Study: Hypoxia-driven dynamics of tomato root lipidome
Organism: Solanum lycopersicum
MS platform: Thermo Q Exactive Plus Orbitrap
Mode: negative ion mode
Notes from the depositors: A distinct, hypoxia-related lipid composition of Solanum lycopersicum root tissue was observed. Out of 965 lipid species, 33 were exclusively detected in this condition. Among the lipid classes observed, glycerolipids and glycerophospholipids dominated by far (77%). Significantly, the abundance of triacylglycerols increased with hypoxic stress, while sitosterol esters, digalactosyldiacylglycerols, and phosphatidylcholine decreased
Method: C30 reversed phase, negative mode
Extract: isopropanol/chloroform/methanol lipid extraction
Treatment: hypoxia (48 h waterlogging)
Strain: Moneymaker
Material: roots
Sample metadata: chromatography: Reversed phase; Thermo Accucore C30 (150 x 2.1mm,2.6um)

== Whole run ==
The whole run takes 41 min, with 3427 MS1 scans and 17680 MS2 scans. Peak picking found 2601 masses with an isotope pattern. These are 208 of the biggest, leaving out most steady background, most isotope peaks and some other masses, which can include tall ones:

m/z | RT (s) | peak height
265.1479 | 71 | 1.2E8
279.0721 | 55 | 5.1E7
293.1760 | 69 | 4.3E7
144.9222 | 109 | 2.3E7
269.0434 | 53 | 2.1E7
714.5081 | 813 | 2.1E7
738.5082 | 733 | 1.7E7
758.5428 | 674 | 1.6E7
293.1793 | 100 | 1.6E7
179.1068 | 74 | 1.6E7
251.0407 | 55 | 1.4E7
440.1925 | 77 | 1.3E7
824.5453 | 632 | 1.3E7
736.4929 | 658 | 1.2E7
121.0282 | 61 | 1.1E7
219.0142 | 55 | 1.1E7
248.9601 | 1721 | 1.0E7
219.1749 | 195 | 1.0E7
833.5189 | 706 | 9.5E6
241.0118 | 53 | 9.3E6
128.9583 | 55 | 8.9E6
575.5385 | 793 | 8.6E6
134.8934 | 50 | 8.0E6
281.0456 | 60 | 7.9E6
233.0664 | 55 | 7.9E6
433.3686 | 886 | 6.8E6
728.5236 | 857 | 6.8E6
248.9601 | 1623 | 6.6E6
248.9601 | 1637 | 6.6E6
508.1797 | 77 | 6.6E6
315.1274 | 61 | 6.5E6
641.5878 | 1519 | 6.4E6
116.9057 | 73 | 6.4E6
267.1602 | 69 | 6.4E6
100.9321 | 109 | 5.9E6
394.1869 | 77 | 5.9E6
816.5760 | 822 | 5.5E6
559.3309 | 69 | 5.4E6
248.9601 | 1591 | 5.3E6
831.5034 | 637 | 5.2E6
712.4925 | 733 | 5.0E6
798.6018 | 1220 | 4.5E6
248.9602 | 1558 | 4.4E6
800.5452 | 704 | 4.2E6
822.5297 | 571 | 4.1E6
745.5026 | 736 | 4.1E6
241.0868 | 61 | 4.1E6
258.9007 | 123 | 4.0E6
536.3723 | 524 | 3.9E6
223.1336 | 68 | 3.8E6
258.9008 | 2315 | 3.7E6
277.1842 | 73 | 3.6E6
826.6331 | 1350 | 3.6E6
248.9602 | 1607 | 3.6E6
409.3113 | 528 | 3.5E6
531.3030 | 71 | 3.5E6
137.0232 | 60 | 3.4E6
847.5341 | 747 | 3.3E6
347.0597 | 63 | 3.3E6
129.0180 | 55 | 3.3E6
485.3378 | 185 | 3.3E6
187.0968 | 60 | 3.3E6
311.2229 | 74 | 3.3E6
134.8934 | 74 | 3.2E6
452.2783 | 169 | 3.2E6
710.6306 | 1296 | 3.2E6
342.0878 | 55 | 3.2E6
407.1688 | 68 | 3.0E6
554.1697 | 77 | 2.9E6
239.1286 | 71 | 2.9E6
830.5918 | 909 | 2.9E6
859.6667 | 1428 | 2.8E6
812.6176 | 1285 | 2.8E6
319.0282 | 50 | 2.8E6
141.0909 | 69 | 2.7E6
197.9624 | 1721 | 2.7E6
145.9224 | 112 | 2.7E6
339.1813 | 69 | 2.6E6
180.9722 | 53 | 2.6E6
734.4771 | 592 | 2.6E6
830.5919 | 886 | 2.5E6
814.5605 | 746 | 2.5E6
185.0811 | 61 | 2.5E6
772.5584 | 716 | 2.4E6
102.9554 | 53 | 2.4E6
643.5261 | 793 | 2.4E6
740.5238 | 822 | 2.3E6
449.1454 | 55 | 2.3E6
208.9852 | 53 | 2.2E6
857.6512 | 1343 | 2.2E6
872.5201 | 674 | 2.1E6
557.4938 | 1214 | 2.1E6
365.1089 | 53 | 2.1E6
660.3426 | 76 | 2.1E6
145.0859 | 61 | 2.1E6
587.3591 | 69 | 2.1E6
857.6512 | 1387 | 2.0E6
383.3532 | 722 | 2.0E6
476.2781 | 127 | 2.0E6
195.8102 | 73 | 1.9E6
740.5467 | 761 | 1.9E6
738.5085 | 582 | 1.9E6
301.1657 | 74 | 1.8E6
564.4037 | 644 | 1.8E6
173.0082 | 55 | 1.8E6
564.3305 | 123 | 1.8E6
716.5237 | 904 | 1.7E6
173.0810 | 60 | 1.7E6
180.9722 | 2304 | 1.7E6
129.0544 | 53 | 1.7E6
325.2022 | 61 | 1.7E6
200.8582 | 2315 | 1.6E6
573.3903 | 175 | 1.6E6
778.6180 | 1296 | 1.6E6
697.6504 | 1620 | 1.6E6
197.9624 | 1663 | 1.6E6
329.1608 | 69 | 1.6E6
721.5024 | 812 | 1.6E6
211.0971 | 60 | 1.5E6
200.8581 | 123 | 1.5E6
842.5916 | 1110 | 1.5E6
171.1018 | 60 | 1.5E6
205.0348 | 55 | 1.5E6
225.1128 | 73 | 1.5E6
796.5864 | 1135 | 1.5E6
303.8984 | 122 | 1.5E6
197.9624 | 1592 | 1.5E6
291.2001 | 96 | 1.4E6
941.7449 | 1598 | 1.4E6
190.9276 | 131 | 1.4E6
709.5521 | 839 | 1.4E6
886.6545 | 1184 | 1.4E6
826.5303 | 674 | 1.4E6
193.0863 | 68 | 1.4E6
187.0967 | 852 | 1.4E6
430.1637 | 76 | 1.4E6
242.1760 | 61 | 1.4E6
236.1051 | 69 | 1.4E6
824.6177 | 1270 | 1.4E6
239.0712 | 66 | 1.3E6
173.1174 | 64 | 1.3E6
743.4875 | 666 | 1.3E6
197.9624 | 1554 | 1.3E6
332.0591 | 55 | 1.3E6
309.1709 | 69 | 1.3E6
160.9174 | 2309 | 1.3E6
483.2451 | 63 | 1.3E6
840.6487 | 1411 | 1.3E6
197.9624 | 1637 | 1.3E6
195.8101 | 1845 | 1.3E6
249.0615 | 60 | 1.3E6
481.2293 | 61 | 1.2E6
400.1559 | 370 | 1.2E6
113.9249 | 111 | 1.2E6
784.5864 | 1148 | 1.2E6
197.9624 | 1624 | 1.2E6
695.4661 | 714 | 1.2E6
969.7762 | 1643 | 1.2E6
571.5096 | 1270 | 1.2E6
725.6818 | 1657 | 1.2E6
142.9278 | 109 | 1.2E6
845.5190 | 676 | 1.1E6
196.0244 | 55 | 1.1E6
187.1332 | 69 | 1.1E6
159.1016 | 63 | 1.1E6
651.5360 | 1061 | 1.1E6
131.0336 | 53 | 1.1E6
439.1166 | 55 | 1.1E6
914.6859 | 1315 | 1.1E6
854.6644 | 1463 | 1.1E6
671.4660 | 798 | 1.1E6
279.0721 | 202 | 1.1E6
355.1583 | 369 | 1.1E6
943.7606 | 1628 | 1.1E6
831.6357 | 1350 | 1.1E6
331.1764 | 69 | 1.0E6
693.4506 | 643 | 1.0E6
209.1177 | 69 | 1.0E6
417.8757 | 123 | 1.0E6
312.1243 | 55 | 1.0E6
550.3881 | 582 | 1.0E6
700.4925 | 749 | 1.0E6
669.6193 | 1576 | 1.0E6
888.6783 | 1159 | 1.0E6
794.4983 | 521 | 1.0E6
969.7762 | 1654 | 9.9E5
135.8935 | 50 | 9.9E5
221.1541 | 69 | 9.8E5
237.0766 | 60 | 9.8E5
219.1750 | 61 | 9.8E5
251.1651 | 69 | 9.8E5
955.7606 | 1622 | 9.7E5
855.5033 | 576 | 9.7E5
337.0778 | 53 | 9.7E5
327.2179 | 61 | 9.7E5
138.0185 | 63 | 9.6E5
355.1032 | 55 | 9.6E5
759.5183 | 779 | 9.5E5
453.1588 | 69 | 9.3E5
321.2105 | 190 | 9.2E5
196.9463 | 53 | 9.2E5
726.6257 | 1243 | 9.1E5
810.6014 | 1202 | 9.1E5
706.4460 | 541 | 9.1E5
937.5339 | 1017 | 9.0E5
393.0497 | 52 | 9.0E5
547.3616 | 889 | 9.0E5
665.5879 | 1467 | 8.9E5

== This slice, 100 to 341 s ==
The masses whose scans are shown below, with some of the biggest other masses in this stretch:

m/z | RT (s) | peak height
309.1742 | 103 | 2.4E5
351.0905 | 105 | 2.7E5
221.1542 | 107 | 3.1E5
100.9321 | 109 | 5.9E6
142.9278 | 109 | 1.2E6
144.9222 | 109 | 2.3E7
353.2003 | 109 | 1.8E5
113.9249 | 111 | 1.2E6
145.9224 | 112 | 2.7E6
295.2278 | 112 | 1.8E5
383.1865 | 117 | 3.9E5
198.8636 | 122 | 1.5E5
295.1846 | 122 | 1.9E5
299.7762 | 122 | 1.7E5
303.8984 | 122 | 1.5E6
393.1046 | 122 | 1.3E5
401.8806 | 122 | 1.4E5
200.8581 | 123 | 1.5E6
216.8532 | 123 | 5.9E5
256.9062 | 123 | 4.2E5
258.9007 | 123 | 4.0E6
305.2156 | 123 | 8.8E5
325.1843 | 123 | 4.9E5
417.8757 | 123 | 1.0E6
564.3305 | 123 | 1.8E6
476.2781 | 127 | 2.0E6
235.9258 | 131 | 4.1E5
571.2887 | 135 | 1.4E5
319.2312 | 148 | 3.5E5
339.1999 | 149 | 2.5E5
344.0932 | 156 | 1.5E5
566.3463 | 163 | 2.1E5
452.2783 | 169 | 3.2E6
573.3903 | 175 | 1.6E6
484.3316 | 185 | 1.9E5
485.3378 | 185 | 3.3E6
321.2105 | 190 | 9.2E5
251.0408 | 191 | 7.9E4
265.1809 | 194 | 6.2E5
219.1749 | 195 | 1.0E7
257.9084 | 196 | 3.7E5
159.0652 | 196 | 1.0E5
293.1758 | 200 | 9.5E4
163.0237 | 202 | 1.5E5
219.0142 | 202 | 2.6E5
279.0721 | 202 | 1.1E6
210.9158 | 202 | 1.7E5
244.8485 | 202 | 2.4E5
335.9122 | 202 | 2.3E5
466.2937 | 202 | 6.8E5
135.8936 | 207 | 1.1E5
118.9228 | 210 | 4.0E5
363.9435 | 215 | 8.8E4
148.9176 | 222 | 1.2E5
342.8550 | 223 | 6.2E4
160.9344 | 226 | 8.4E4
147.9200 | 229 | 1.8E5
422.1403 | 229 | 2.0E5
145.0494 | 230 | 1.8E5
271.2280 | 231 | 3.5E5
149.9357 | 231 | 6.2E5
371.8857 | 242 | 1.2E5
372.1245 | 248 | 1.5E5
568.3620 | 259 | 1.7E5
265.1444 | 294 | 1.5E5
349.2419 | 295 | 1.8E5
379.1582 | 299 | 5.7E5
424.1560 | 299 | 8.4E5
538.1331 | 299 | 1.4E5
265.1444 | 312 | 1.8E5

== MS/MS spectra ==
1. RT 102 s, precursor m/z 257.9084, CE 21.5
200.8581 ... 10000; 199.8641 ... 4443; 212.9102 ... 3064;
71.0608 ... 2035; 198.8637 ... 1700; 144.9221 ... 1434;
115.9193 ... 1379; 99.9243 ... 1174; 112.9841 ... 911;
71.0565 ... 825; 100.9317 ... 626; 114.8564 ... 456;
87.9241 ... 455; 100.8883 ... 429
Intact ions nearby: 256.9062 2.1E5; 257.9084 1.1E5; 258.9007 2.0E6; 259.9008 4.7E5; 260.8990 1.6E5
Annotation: Reads as inorganic or metal-containing ion. (p = 0.80)

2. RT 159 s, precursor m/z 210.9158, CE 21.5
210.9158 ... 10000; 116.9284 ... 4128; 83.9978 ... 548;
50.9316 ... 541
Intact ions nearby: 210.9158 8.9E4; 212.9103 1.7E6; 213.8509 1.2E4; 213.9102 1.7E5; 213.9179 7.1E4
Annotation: Reads as inorganic or metal-containing ion. A better scan would help confirm this. (p = 0.78)

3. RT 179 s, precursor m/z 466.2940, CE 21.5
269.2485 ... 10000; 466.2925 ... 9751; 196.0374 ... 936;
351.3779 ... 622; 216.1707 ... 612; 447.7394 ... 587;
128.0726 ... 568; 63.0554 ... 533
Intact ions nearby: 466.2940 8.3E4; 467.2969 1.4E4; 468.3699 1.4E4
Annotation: Lipid: LPE 17:0 (C22H46NO7P, [M-H]-). Branching and the place of the chain on the backbone are not determined.
Peak formulas, by exact mass: 196.0374 C5H11NO5P-; 269.2485 C17H33O2-; 466.2925 C22H45NO7P- (precursor)

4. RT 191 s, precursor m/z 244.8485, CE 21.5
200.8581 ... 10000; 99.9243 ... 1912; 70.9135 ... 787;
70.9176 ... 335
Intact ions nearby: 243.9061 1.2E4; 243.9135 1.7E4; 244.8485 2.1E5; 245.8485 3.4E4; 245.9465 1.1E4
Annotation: Reads as inorganic or metal-containing ion. A better scan would help confirm this. (p = 0.78)

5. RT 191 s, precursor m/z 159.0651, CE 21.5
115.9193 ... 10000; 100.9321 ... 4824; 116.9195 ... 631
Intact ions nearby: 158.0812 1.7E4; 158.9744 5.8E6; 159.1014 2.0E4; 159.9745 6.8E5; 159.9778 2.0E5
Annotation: Reads as inorganic or metal-containing ion. (p = 0.80) The spectrum may be mixed.

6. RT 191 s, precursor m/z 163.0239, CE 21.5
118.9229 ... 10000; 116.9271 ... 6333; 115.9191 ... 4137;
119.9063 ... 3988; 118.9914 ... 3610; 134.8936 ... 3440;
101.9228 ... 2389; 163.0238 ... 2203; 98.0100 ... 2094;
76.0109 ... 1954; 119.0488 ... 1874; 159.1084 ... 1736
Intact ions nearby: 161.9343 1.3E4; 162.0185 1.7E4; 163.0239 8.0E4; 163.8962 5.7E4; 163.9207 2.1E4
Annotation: Reads as inorganic or metal-containing ion. (p = 0.80)

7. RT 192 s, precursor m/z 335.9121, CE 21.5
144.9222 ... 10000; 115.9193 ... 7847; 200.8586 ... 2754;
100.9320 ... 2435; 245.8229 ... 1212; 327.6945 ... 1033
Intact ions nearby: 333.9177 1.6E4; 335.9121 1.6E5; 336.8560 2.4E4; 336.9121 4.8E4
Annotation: Reads as inorganic or metal-containing ion. (p = 0.80)

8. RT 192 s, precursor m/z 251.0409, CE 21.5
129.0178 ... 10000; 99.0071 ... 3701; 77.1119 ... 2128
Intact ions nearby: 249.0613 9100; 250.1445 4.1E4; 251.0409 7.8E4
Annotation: The ion is C8H11O9-. A better scan would help confirm this. Much of the strong signal is not assigned to this ion.

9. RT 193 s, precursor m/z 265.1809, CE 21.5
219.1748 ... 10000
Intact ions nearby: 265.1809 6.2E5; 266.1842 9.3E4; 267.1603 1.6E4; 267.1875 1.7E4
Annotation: The ion is C16H25O3-. (p = 0.98).
Peak formulas, by exact mass: 219.1748 C15H23O- (CH2O2 lost)

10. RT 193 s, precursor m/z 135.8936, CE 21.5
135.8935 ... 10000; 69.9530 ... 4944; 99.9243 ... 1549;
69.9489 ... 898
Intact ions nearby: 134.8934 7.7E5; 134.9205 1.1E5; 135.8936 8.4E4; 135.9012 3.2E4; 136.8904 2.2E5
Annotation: Reads as inorganic or metal-containing ion. A better scan would help confirm this. (p = 0.78)

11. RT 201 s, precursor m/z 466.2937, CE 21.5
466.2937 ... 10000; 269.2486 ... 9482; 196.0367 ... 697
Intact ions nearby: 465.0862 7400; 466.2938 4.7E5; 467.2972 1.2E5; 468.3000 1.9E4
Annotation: Fragments are those of a lysophosphatidylethanolamine. Mass fits LPE 17:0, C22H46NO7P, as [M-H]-.
Peak formulas, by exact mass: 269.2486 C17H33O2-; 466.2937 C22H45NO7P- (precursor)

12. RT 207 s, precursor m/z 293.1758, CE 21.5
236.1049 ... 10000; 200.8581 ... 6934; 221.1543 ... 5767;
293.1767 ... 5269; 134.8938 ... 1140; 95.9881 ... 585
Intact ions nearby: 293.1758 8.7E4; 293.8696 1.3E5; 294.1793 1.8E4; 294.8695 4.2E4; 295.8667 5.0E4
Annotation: The ion is C17H25O4-. (p = 0.99).
Peak formulas, by exact mass: 221.1543 C14H21O2- (C3H4O2 lost); 236.1049 C13H16O4-•; 293.1767 C17H25O4- (precursor)

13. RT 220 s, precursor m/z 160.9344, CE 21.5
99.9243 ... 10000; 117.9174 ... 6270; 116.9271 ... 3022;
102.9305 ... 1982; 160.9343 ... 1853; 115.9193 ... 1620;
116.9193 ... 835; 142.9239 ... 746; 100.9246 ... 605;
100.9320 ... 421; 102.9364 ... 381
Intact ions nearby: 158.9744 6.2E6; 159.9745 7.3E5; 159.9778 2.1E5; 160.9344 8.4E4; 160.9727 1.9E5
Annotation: Reads as inorganic or metal-containing ion. (p = 0.80) The spectrum may be mixed.

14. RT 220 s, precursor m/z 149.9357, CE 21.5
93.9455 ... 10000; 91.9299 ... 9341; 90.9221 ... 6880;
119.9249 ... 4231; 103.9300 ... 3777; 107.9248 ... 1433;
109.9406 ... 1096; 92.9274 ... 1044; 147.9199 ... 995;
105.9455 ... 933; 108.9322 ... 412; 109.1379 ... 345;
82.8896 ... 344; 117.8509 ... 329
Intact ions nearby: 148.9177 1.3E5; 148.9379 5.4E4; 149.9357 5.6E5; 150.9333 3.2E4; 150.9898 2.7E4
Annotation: Reads as inorganic or metal-containing ion. (p = 0.80)

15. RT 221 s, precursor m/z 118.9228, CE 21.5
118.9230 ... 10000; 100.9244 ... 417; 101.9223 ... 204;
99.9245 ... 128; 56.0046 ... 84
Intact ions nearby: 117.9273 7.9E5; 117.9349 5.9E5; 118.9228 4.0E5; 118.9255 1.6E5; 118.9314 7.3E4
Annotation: Reads as inorganic or metal-containing ion. (p = 0.80)

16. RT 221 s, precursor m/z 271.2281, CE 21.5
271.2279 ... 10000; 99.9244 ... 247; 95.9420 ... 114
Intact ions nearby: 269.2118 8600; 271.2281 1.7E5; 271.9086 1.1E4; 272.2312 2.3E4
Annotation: Ion formula probably C16H31O3-. A better scan would help confirm this.

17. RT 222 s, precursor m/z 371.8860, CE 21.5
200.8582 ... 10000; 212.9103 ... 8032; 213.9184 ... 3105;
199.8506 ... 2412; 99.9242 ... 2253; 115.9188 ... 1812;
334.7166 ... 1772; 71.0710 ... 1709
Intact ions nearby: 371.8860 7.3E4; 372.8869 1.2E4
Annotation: Reads as inorganic or metal-containing ion. (p = 0.80)

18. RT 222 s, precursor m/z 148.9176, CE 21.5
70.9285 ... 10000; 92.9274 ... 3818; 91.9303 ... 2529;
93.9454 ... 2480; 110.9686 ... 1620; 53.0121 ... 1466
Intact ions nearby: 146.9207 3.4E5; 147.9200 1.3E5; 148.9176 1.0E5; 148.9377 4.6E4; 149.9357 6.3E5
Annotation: Reads as inorganic or metal-containing ion. (p = 0.65)

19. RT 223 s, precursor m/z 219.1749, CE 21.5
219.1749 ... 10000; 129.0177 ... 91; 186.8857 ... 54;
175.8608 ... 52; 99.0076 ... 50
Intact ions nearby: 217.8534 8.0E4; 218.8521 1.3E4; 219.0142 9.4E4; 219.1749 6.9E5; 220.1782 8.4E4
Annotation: Ion formula probably C15H23O-. A better scan would help confirm this.

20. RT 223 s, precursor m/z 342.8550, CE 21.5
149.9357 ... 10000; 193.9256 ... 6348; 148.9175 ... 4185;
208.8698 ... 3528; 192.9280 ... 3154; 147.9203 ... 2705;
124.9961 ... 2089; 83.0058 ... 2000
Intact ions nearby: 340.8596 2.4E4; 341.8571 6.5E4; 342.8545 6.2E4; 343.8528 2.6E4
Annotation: Reads as inorganic or metal-containing ion. (p = 0.80)

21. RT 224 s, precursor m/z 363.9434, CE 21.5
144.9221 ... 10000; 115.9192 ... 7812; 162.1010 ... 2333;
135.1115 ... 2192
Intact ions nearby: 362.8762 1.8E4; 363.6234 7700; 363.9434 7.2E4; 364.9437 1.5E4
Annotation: Reads as inorganic or metal-containing ion. (p = 0.65)

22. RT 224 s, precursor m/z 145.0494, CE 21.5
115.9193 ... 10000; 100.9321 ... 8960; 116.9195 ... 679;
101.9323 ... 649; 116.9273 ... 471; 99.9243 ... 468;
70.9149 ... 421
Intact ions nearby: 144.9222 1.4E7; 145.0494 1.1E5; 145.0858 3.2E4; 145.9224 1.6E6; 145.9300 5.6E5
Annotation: Reads as inorganic or metal-containing ion. (p = 0.80) The spectrum may be mixed.

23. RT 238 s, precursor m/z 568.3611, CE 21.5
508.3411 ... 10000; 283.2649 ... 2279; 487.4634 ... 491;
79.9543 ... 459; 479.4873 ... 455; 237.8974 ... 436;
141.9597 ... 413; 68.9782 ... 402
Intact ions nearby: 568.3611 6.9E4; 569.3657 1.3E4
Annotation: LPC 18:0, C26H54NO7P, [M+HCOO]-; lysophosphatidylcholine by its class-specific fragments.
Peak formulas, by exact mass: 283.2649 C18H35O2-; 508.3411 C25H51NO7P- (C2H4O2 lost)

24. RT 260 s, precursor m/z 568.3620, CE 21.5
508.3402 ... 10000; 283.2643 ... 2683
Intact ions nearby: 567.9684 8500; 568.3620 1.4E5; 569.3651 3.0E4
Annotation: Level 3: LPC 18:0 | C26H54NO7P | [M+HCOO]-.
Peak formulas, by exact mass: 283.2643 C18H35O2-; 508.3402 C25H51NO7P- (C2H4O2 lost)

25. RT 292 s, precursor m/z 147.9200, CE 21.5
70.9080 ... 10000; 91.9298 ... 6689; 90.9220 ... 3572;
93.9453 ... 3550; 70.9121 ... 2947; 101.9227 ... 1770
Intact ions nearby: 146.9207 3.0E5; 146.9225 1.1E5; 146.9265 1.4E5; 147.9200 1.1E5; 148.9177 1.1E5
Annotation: Reads as inorganic or metal-containing ion. A better scan would help confirm this. (p = 0.78)

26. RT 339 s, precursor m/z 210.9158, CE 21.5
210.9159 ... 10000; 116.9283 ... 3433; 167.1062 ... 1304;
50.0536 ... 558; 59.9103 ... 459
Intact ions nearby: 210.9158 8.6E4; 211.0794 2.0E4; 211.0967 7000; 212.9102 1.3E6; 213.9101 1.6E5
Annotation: Reads as inorganic or metal-containing ion. A better scan would help confirm this. (p = 0.78)

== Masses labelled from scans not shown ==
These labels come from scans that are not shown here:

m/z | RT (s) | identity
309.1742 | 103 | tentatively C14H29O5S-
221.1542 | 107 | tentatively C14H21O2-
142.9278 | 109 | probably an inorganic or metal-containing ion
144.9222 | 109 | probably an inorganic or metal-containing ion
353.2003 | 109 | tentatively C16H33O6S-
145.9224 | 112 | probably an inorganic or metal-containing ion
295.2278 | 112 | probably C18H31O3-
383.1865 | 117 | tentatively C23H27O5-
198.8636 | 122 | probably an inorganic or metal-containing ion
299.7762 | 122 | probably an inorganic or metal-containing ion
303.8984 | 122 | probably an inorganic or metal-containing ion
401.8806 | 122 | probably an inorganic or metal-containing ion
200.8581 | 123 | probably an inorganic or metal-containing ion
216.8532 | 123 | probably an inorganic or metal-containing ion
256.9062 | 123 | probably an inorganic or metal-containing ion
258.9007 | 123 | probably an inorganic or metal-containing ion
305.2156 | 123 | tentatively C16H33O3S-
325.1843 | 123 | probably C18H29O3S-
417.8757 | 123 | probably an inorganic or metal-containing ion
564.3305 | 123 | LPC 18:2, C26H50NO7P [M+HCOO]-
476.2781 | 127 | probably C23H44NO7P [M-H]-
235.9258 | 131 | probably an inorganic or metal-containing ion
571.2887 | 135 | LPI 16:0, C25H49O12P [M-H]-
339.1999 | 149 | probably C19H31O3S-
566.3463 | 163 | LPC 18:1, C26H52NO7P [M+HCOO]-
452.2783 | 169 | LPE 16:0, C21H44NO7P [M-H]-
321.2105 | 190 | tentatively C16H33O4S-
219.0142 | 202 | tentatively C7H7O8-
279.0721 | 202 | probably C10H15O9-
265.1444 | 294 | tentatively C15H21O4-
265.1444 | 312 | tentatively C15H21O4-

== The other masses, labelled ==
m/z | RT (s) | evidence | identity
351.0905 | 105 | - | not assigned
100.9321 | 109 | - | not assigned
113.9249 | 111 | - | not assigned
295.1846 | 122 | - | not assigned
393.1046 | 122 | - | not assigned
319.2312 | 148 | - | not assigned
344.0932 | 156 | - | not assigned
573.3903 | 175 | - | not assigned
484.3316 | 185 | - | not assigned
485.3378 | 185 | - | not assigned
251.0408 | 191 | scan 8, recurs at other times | probably C8H11O9- (the spectrum may be mixed) (perhaps background, or a peak's tail)
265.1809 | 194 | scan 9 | C16H25O3-
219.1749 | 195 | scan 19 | tentatively C15H23O-
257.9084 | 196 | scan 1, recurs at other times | probably an inorganic or metal-containing ion (perhaps background, or a peak's tail)
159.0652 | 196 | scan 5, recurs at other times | probably an inorganic or metal-containing ion (perhaps background, or a peak's tail)
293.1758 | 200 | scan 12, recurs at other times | C17H25O4- (perhaps background, or a peak's tail)
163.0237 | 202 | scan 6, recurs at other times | probably an inorganic or metal-containing ion (perhaps background, or a peak's tail)
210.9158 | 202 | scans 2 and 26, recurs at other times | probably an inorganic or metal-containing ion (perhaps background, or a peak's tail)
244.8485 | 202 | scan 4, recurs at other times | probably an inorganic or metal-containing ion (perhaps background, or a peak's tail)
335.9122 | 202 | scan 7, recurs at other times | probably an inorganic or metal-containing ion (perhaps background, or a peak's tail)
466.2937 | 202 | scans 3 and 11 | LPE 17:0, C22H46NO7P [M-H]-
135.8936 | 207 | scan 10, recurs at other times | probably an inorganic or metal-containing ion (perhaps background, or a peak's tail)
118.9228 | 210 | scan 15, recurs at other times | probably an inorganic or metal-containing ion (perhaps background, or a peak's tail)
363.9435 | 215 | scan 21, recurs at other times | probably an inorganic or metal-containing ion (perhaps background, or a peak's tail)
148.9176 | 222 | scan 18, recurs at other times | probably an inorganic or metal-containing ion (perhaps background, or a peak's tail)
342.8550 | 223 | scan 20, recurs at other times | probably an inorganic or metal-containing ion (perhaps background, or a peak's tail)
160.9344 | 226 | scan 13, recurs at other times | probably an inorganic or metal-containing ion (perhaps background, or a peak's tail)
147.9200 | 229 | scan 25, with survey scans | probably an isotope peak of 144.9222
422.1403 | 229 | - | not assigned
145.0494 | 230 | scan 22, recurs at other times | probably an inorganic or metal-containing ion (perhaps background, or a peak's tail)
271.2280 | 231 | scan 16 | tentatively C16H31O3-
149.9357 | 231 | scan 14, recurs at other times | probably an inorganic or metal-containing ion (perhaps background, or a peak's tail)
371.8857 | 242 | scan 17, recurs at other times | probably an inorganic or metal-containing ion (perhaps background, or a peak's tail)
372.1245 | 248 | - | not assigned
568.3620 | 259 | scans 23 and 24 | LPC 18:0, C26H54NO7P [M+HCOO]-
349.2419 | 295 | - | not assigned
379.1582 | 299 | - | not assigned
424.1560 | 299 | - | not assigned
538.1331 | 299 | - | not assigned